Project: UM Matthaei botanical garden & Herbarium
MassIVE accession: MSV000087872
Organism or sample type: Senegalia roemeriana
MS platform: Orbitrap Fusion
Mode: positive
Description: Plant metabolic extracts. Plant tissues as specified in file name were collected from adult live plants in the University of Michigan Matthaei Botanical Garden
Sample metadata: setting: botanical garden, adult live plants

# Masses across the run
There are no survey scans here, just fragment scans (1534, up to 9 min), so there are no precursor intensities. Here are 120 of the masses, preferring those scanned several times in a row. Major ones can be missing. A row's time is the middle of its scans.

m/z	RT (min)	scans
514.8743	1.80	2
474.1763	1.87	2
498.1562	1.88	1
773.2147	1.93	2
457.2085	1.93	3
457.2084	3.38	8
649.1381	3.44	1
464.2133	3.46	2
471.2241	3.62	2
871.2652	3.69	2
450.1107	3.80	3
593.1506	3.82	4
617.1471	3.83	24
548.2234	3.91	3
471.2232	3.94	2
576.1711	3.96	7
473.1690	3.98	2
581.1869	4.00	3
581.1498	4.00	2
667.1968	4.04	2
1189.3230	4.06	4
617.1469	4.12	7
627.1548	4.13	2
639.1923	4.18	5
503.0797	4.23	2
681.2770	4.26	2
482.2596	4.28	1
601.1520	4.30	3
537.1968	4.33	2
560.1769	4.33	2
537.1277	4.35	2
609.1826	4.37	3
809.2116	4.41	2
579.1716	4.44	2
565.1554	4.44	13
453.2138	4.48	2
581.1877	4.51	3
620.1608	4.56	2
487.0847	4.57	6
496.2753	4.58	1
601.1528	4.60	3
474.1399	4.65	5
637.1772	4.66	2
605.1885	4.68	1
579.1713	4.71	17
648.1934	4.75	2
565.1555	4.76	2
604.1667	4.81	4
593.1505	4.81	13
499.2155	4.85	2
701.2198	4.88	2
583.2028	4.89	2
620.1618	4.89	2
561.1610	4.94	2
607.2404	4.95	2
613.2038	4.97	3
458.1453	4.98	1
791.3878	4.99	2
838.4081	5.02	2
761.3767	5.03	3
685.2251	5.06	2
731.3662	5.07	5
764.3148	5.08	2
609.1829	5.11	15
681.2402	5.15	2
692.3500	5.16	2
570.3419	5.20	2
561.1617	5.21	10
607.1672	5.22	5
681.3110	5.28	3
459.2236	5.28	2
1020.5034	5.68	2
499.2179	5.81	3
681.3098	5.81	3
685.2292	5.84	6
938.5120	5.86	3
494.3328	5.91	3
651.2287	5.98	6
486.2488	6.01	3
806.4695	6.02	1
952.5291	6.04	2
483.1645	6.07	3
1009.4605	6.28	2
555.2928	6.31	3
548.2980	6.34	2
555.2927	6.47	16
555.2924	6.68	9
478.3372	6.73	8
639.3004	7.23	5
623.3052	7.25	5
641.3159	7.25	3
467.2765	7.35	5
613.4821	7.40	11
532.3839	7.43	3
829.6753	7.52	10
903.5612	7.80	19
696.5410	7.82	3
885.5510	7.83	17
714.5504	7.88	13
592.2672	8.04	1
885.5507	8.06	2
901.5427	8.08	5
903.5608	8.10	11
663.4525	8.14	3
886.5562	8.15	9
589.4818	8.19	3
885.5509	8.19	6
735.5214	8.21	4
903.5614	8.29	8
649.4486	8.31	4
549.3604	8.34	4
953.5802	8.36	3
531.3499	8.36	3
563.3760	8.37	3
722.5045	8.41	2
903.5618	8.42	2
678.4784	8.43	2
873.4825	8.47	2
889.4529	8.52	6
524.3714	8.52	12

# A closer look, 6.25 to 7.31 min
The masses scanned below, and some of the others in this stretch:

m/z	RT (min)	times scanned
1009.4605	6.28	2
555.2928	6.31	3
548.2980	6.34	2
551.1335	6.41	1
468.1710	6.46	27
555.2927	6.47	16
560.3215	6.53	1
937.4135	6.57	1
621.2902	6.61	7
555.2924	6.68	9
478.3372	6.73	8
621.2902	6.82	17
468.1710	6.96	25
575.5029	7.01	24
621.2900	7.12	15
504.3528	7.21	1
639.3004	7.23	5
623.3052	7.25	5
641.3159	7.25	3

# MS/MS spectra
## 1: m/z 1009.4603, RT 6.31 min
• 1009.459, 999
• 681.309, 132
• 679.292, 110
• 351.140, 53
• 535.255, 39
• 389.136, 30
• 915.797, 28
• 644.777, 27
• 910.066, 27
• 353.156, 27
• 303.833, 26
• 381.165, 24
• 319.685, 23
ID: Tentative composition C48H74NaO21+.
Assigned peaks:
  351.140: C16H24NaO7+
  353.156: C16H26NaO7+
  381.165: C30H21+
  389.136: C22H22NaO5+
  679.292: C32H48NaO14+
  1009.459: C48H74NaO21+ precursor

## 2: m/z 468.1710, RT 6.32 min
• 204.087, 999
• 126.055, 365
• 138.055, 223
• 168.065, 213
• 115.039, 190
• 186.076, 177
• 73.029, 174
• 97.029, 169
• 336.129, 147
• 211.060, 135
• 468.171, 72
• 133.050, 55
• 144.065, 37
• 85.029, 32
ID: The ion is C18H30NO13+. Class: Organooxygen compounds.
Assigned peaks:
  73.029: C3H5O2+
  97.029: C5H5O2+
  115.039: C5H7O3+
  126.055: C6H8NO2+
  133.050: C5H9O4+
  138.055: C7H8NO2+
  168.065: C8H10NO3+
  186.076: C8H12NO4+
  204.087: C8H14NO5+
  211.060: C10H11O5+
  336.129: C13H22NO9+ (C5H8O4 lost)
  468.171: C18H30NO13+ precursor

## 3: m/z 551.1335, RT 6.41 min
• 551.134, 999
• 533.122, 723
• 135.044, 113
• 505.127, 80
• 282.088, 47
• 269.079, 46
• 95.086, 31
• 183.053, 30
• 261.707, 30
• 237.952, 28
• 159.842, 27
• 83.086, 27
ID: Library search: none. Tentative formulas, best first: C24H27N2O11S+ 0.58. The first would be C24H26N2O11S as [M+H]+. Assuming C24H27N2O11S+: fragment formulas: 533.122 C24H25N2O10S+, 505.127 C23H25N2O9S+, 269.079 C8H17N2O6S+, 135.044 C8H7O2+, 95.086 C7H11+. Precursor loses H2O to 533.122, CH2O2 to 505.127.

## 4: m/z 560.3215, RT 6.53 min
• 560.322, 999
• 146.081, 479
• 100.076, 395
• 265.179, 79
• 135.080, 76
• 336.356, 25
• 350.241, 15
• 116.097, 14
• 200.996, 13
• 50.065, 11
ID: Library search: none. Tentative formulas, best first: C31H46NO8+ 0.72. Assuming C31H46NO8+: peaks explained: 265.179 C16H25O3+, 135.080 C9H11O+.

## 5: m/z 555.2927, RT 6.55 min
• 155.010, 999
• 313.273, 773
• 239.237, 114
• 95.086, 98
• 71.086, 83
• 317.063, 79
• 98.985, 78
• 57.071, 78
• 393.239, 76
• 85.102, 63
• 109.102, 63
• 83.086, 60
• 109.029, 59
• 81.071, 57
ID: A weak lead: LPI 16:0, C25H49O12P, [M+H-H2O]+.
Assigned peaks:
  57.071: C4H9+
  71.086: C5H11+
  81.071: C6H9+
  83.086: C6H11+
  85.102: C6H13+
  95.086: C7H11+
  98.985: H4O4P+
  109.029: C6H5O2+
  109.102: C8H13+
  155.010: C3H8O5P+
  239.237: C16H31O+
  313.273: C19H37O3+
  317.063: C9H18O10P+
  393.239: C19H38O6P+ (C6H10O5 lost)

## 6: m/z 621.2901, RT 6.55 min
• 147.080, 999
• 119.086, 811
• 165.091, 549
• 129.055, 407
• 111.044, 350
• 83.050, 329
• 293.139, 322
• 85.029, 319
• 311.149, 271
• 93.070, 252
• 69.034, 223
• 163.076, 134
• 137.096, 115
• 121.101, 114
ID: The ion is C32H45O12+.
Assigned peaks:
  69.034: C4H5O+
  83.050: C5H7O+
  85.029: C4H5O2+
  93.070: C7H9+
  111.044: C6H7O2+
  119.086: C9H11+
  121.101: C9H13+
  129.055: C6H9O3+
  137.096: C9H13O+
  147.080: C10H11O+
  163.076: C10H11O2+
  165.091: C10H13O2+
  293.139: C16H21O5+
  311.149: C16H23O6+

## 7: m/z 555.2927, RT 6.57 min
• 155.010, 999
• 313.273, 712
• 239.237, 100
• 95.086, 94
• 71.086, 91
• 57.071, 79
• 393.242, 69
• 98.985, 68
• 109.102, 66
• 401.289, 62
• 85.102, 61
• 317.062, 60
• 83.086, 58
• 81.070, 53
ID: A weak lead: LPI 16:0, C25H49O12P, [M+H-H2O]+.
Assigned peaks:
  57.071: C4H9+
  71.086: C5H11+
  81.070: C6H9+
  83.086: C6H11+
  85.102: C6H13+
  95.086: C7H11+
  98.985: H4O4P+
  109.102: C8H13+
  155.010: C3H8O5P+
  239.237: C16H31O+
  313.273: C19H37O3+
  317.062: C9H18O10P+
  393.242: C19H38O6P+ (C6H10O5 lost)
  401.289: C22H41O6+ (C3H7O5P lost)

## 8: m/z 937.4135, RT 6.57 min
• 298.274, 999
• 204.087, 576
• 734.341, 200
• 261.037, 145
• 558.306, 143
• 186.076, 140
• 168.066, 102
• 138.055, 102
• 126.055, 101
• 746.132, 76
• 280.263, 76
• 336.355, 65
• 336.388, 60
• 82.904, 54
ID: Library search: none. No formula scored well. Low-mass fragments fit 168.066 C8H10NO3+.

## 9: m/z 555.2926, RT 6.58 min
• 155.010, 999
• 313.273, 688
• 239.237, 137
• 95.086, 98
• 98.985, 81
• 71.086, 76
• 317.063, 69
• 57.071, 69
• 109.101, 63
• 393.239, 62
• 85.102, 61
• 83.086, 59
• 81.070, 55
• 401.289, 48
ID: A weak lead: LPI 16:0, C25H49O12P, [M+H-H2O]+.
Assigned peaks:
  57.071: C4H9+
  71.086: C5H11+
  81.070: C6H9+
  83.086: C6H11+
  85.102: C6H13+
  95.086: C7H11+
  98.985: H4O4P+
  109.101: C8H13+
  155.010: C3H8O5P+
  239.237: C16H31O+
  313.273: C19H37O3+
  317.063: C9H18O10P+
  393.239: C19H38O6P+ (C6H10O5 lost)
  401.289: C22H41O6+ (C3H7O5P lost)

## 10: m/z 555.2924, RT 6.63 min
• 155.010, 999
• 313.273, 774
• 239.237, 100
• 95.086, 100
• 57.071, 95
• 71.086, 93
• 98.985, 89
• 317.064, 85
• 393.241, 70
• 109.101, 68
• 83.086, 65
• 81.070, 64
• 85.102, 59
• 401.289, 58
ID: A weak lead: LPI 16:0, C25H49O12P, [M+H-H2O]+.
Assigned peaks:
  57.071: C4H9+
  71.086: C5H11+
  81.070: C6H9+
  83.086: C6H11+
  85.102: C6H13+
  95.086: C7H11+
  98.985: H4O4P+
  109.101: C8H13+
  155.010: C3H8O5P+
  239.237: C16H31O+
  313.273: C19H37O3+
  317.064: C9H18O10P+
  393.241: C19H38O6P+ (C6H10O5 lost)
  401.289: C22H41O6+ (C3H7O5P lost)

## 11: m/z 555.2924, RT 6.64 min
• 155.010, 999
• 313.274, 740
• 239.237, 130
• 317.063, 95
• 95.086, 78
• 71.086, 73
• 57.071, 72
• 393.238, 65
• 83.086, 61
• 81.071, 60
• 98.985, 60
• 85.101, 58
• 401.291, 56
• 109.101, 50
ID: A weak lead: LPI 16:0, C25H49O12P, [M+H-H2O]+.
Assigned peaks:
  57.071: C4H9+
  71.086: C5H11+
  81.071: C6H9+
  83.086: C6H11+
  85.101: C6H13+
  95.086: C7H11+
  98.985: H4O4P+
  109.101: C8H13+
  155.010: C3H8O5P+
  239.237: C16H31O+
  313.274: C19H37O3+
  317.063: C9H18O10P+
  401.291: C22H41O6+ (C3H7O5P lost)

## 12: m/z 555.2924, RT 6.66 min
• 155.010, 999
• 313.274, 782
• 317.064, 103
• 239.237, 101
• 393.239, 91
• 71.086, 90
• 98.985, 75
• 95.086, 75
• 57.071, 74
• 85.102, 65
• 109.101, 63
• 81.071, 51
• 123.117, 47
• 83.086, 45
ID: A weak lead: LPI 16:0, C25H49O12P, [M+H-H2O]+.
Assigned peaks:
  57.071: C4H9+
  71.086: C5H11+
  81.071: C6H9+
  83.086: C6H11+
  85.102: C6H13+
  95.086: C7H11+
  98.985: H4O4P+
  109.101: C8H13+
  123.117: C9H15+
  155.010: C3H8O5P+
  239.237: C16H31O+
  313.274: C19H37O3+
  317.064: C9H18O10P+
  393.239: C19H38O6P+ (C6H10O5 lost)

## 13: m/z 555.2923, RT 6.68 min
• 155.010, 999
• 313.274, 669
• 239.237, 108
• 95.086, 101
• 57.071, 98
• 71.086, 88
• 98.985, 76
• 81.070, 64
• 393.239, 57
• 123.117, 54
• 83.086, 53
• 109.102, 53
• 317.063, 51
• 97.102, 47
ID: A weak lead: LPI 16:0, C25H49O12P, [M+H-H2O]+.
Assigned peaks:
  57.071: C4H9+
  71.086: C5H11+
  81.070: C6H9+
  83.086: C6H11+
  95.086: C7H11+
  97.102: C7H13+
  98.985: H4O4P+
  109.102: C8H13+
  123.117: C9H15+
  155.010: C3H8O5P+
  239.237: C16H31O+
  313.274: C19H37O3+
  317.063: C9H18O10P+
  393.239: C19H38O6P+ (C6H10O5 lost)

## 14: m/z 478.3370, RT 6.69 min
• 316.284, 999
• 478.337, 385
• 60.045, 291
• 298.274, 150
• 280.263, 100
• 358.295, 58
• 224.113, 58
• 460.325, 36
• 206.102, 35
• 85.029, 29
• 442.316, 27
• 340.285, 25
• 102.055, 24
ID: The ion is C24H48NO8+.
Assigned peaks:
  60.045: C2H6NO+
  224.113: C8H18NO6+
  280.263: C18H34NO+ (C6H14O7 lost)
  298.274: C18H36NO2+ (C6H12O6 lost)
  316.284: C18H38NO3+ (C6H10O5 lost)
  358.295: C20H40NO4+ (C4H8O4 lost)
  478.337: C24H48NO8+ precursor

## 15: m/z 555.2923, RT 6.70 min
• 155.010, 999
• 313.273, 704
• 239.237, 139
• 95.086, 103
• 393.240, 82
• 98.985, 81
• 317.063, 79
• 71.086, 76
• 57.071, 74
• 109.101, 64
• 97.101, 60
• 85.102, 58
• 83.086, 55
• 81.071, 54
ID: A weak lead: LPI 16:0, C25H49O12P, [M+H-H2O]+.
Assigned peaks:
  57.071: C4H9+
  71.086: C5H11+
  81.071: C6H9+
  83.086: C6H11+
  85.102: C6H13+
  95.086: C7H11+
  97.101: C7H13+
  98.985: H4O4P+
  109.101: C8H13+
  155.010: C3H8O5P+
  239.237: C16H31O+
  313.273: C19H37O3+
  317.063: C9H18O10P+
  393.240: C19H38O6P+ (C6H10O5 lost)

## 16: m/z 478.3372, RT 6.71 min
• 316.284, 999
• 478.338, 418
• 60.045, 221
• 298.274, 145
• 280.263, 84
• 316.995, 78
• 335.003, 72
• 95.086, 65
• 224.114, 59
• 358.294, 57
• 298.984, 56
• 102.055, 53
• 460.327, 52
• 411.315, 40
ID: A weak lead: HexCer 18:0;O2, C24H47NO8, [M+H]+.
Assigned peaks:
  60.045: C2H6NO+
  95.086: C7H11+
  102.055: C4H8NO2+
  224.114: C8H18NO6+
  280.263: C18H34NO+ (C6H14O7 lost)
  298.274: C18H36NO2+ (C6H12O6 lost)
  316.284: C18H38NO3+ (C6H10O5 lost)
  358.294: C20H40NO4+ (C4H8O4 lost)
  460.327: C24H46NO7+ (H2O lost)
  478.338: C24H48NO8+ precursor

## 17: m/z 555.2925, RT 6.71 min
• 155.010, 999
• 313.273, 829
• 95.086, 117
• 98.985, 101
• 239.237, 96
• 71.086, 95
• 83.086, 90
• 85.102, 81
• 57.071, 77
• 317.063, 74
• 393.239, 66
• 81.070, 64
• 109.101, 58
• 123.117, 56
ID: A weak lead: LPI 16:0, C25H49O12P, [M+H-H2O]+.
Assigned peaks:
  57.071: C4H9+
  71.086: C5H11+
  81.070: C6H9+
  83.086: C6H11+
  85.102: C6H13+
  95.086: C7H11+
  98.985: H4O4P+
  109.101: C8H13+
  123.117: C9H15+
  155.010: C3H8O5P+
  239.237: C16H31O+
  313.273: C19H37O3+
  317.063: C9H18O10P+
  393.239: C19H38O6P+ (C6H10O5 lost)

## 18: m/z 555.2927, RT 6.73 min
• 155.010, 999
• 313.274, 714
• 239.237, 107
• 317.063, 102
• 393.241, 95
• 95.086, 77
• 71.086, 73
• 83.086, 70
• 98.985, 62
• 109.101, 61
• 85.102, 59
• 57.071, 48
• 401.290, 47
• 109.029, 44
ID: A weak lead: LPI 16:0, C25H49O12P, [M+H-H2O]+.
Assigned peaks:
  57.071: C4H9+
  71.086: C5H11+
  83.086: C6H11+
  85.102: C6H13+
  95.086: C7H11+
  98.985: H4O4P+
  109.029: C6H5O2+
  109.101: C8H13+
  155.010: C3H8O5P+
  239.237: C16H31O+
  313.274: C19H37O3+
  317.063: C9H18O10P+
  393.241: C19H38O6P+ (C6H10O5 lost)
  401.290: C22H41O6+ (C3H7O5P lost)

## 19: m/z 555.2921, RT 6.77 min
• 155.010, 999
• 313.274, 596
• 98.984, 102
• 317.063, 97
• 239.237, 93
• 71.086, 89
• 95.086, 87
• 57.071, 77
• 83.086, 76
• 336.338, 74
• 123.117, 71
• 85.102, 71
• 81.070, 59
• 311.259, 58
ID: A weak lead: LPI 16:0, C25H49O12P, [M+H-H2O]+.
Assigned peaks:
  57.071: C4H9+
  71.086: C5H11+
  81.070: C6H9+
  83.086: C6H11+
  85.102: C6H13+
  95.086: C7H11+
  98.984: H4O4P+
  123.117: C9H15+
  155.010: C3H8O5P+
  239.237: C16H31O+
  311.259: C19H35O3+
  313.274: C19H37O3+
  317.063: C9H18O10P+

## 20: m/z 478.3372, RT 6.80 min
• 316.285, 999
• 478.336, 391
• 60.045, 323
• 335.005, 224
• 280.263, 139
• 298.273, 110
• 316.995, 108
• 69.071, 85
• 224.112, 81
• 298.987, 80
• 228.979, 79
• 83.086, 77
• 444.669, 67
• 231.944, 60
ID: Likely formula C24H47NO8 ([M+H]+, ion C24H48NO8+).
Assigned peaks:
  60.045: C2H6NO+
  69.071: C5H9+
  83.086: C6H11+
  280.263: C18H34NO+ (C6H14O7 lost)
  298.273: C18H36NO2+ (C6H12O6 lost)
  316.285: C18H38NO3+ (C6H10O5 lost)
  478.336: C24H48NO8+ precursor

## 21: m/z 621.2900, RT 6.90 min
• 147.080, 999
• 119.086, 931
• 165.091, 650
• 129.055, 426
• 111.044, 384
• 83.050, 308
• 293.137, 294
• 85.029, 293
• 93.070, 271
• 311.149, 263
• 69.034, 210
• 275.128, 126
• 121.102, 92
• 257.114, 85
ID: The ion is C32H45O12+.
Chance of each structure for C16H22O6 [2M+H]+:
  C=CC1(C)C=CC=C(C)C(=O)OC2C(O)C(C)OC(O1)C2O (in silico), p=8%
  CC1COC(=O)CC=CC(C)C2C=CC(O)C(COC1=O)O2, p=3%
  not listed, p=89%
Assigned peaks:
  69.034: C4H5O+
  83.050: C5H7O+
  85.029: C4H5O2+
  93.070: C7H9+
  111.044: C6H7O2+
  119.086: C9H11+
  121.102: C9H13+
  129.055: C6H9O3+
  147.080: C10H11O+
  165.091: C10H13O2+
  275.128: C16H19O4+
  293.137: C16H21O5+
  311.149: C16H23O6+

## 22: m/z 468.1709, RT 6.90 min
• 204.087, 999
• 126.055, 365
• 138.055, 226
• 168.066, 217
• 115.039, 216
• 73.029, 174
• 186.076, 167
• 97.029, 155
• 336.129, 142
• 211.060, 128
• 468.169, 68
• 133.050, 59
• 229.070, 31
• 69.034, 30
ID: The ion is C18H30NO13+.
Assigned peaks:
  73.029: C3H5O2+
  97.029: C5H5O2+
  115.039: C5H7O3+
  126.055: C6H8NO2+
  133.050: C5H9O4+
  138.055: C7H8NO2+
  168.066: C8H10NO3+
  186.076: C8H12NO4+
  204.087: C8H14NO5+
  211.060: C10H11O5+
  336.129: C13H22NO9+ (C5H8O4 lost)
  468.169: C18H30NO13+ precursor

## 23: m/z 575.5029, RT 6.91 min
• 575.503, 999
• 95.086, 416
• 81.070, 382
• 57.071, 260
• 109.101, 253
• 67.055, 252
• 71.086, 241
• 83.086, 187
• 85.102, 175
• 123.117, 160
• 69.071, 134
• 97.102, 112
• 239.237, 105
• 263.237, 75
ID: The ion is C37H67O4+. Class: Glycerolipids.
Assigned peaks:
  57.071: C4H9+
  67.055: C5H7+
  69.071: C5H9+
  71.086: C5H11+
  81.070: C6H9+
  83.086: C6H11+
  85.102: C6H13+
  95.086: C7H11+
  97.102: C7H13+
  109.101: C8H13+
  123.117: C9H15+
  239.237: C16H31O+
  263.237: C18H31O+
  575.503: C37H67O4+ precursor

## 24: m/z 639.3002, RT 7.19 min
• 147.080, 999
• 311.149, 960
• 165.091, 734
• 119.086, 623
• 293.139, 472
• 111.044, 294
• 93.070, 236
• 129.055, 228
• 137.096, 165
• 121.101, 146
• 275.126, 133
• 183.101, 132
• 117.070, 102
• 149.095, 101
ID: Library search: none. No formula scored well. Low-mass fragments fit 137.096 C9H13O+, 129.055 C6H9O3+, 121.101 C9H13+, 119.086 C9H11+, 117.070 C9H9+, 111.044 C6H7O2+, 93.070 C7H9+.

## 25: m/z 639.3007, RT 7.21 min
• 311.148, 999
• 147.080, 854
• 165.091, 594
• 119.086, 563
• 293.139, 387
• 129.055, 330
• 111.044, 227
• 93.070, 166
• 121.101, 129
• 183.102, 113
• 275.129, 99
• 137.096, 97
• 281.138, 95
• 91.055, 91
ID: Tentative composition C32H47O13+. Another ion of the same compound would help confirm this.
Assigned peaks:
  91.055: C7H7+
  93.070: C7H9+
  111.044: C6H7O2+
  119.086: C9H11+
  121.101: C9H13+
  129.055: C6H9O3+
  137.096: C9H13O+
  147.080: C10H11O+
  165.091: C10H13O2+
  183.102: C10H15O3+
  275.129: C16H19O4+
  281.138: C15H21O5+
  293.139: C16H21O5+
  311.148: C16H23O6+

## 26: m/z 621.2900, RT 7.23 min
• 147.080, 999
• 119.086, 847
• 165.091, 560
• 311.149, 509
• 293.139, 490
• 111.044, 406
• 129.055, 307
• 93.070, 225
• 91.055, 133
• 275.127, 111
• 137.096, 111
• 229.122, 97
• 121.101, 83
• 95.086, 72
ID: The ion is C32H45O12+.
Assigned peaks:
  91.055: C7H7+
  93.070: C7H9+
  95.086: C7H11+
  111.044: C6H7O2+
  119.086: C9H11+
  121.101: C9H13+
  129.055: C6H9O3+
  137.096: C9H13O+
  147.080: C10H11O+
  165.091: C10H13O2+
  229.122: C15H17O2+
  275.127: C16H19O4+
  293.139: C16H21O5+
  311.149: C16H23O6+

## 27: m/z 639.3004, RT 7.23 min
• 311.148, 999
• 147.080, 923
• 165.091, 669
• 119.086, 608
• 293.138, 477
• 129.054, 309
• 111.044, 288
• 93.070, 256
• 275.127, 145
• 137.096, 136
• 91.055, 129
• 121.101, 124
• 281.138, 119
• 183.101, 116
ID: Tentative composition C32H47O13+. Another ion of the same compound would help confirm this.
Assigned peaks:
  91.055: C7H7+
  93.070: C7H9+
  111.044: C6H7O2+
  119.086: C9H11+
  121.101: C9H13+
  129.054: C6H9O3+
  137.096: C9H13O+
  147.080: C10H11O+
  165.091: C10H13O2+
  183.101: C10H15O3+
  275.127: C16H19O4+
  281.138: C15H21O5+
  293.138: C16H21O5+
  311.148: C16H23O6+

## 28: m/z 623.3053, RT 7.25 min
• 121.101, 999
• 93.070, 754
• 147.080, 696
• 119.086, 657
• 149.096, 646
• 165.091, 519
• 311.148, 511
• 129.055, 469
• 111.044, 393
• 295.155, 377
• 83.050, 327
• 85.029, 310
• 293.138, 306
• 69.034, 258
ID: The ion is C32H47O12+.
Assigned peaks:
  69.034: C4H5O+
  83.050: C5H7O+
  85.029: C4H5O2+
  93.070: C7H9+
  111.044: C6H7O2+
  119.086: C9H11+
  121.101: C9H13+
  129.055: C6H9O3+
  147.080: C10H11O+
  149.096: C10H13O+
  165.091: C10H13O2+
  293.138: C16H21O5+
  295.155: C16H23O5+
  311.148: C16H23O6+

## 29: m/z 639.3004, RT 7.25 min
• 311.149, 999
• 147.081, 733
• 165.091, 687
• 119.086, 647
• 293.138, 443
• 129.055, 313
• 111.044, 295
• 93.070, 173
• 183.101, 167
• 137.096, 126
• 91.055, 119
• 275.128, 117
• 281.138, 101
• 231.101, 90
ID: Tentative composition C32H47O13+. Another ion of the same compound would help confirm this.
Assigned peaks:
  91.055: C7H7+
  93.070: C7H9+
  111.044: C6H7O2+
  119.086: C9H11+
  129.055: C6H9O3+
  137.096: C9H13O+
  147.081: C10H11O+
  165.091: C10H13O2+
  183.101: C10H15O3+
  231.101: C14H15O3+
  275.128: C16H19O4+
  281.138: C15H21O5+
  293.138: C16H21O5+
  311.149: C16H23O6+

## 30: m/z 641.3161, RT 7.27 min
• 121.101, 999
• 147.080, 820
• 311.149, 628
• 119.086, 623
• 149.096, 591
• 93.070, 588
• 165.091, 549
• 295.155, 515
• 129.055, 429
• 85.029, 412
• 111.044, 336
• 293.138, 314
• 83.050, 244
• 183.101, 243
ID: The ion is C32H49O13+.
Assigned peaks:
  83.050: C5H7O+
  85.029: C4H5O2+
  93.070: C7H9+
  111.044: C6H7O2+
  119.086: C9H11+
  121.101: C9H13+
  129.055: C6H9O3+
  147.080: C10H11O+
  149.096: C10H13O+
  165.091: C10H13O2+
  183.101: C10H15O3+
  293.138: C16H21O5+
  295.155: C16H23O5+
  311.149: C16H23O6+

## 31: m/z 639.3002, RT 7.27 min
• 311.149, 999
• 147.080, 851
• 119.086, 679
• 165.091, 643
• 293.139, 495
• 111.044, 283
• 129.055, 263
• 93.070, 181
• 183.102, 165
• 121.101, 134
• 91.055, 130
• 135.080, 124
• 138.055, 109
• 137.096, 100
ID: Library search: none. Tentative formulas, best first: C32H47O13+ 0.75. The first would be C32H46O13 as [M+H]+. Assuming C32H47O13+: assigned product ions: 311.149 C16H23O6+, 293.139 C16H21O5+, 183.102 C10H15O3+, 165.091 C10H13O2+, 147.080 C10H11O+, 137.096 C9H13O+, 135.080 C9H11O+, 129.055 C6H9O3+, 121.101 C9H13+, 119.086 C9H11+, 111.044 C6H7O2+, 93.070 C7H9+, 91.055 C7H7+.

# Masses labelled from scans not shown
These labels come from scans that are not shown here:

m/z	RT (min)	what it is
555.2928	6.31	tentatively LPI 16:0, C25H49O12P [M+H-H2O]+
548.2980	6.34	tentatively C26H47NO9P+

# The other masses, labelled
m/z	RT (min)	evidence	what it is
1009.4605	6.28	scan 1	tentatively C48H74NaO21+
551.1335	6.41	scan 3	unknown
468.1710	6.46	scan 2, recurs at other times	C18H30NO13+ (perhaps background, or a peak's tail)
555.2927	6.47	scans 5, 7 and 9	tentatively LPI 16:0, C25H49O12P [M+H-H2O]+
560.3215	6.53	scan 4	unknown
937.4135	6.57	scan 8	unknown
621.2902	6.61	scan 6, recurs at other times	C32H45O12+ (perhaps background, or a peak's tail)
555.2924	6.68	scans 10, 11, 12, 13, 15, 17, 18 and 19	tentatively LPI 16:0, C25H49O12P [M+H-H2O]+
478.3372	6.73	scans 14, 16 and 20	tentatively HexCer 18:0;O2, C24H47NO8 [M+H]+
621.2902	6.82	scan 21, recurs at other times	C32H45O12+ (perhaps background, or a peak's tail)
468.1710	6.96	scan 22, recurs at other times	C18H30NO13+ (perhaps background, or a peak's tail)
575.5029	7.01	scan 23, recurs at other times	C37H67O4+ (perhaps background, or a peak's tail)
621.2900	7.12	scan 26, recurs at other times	C32H45O12+ (perhaps background, or a peak's tail)
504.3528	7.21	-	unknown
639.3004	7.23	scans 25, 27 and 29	tentatively C32H47O13+
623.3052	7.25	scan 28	C32H47O12+
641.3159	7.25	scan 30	C32H49O13+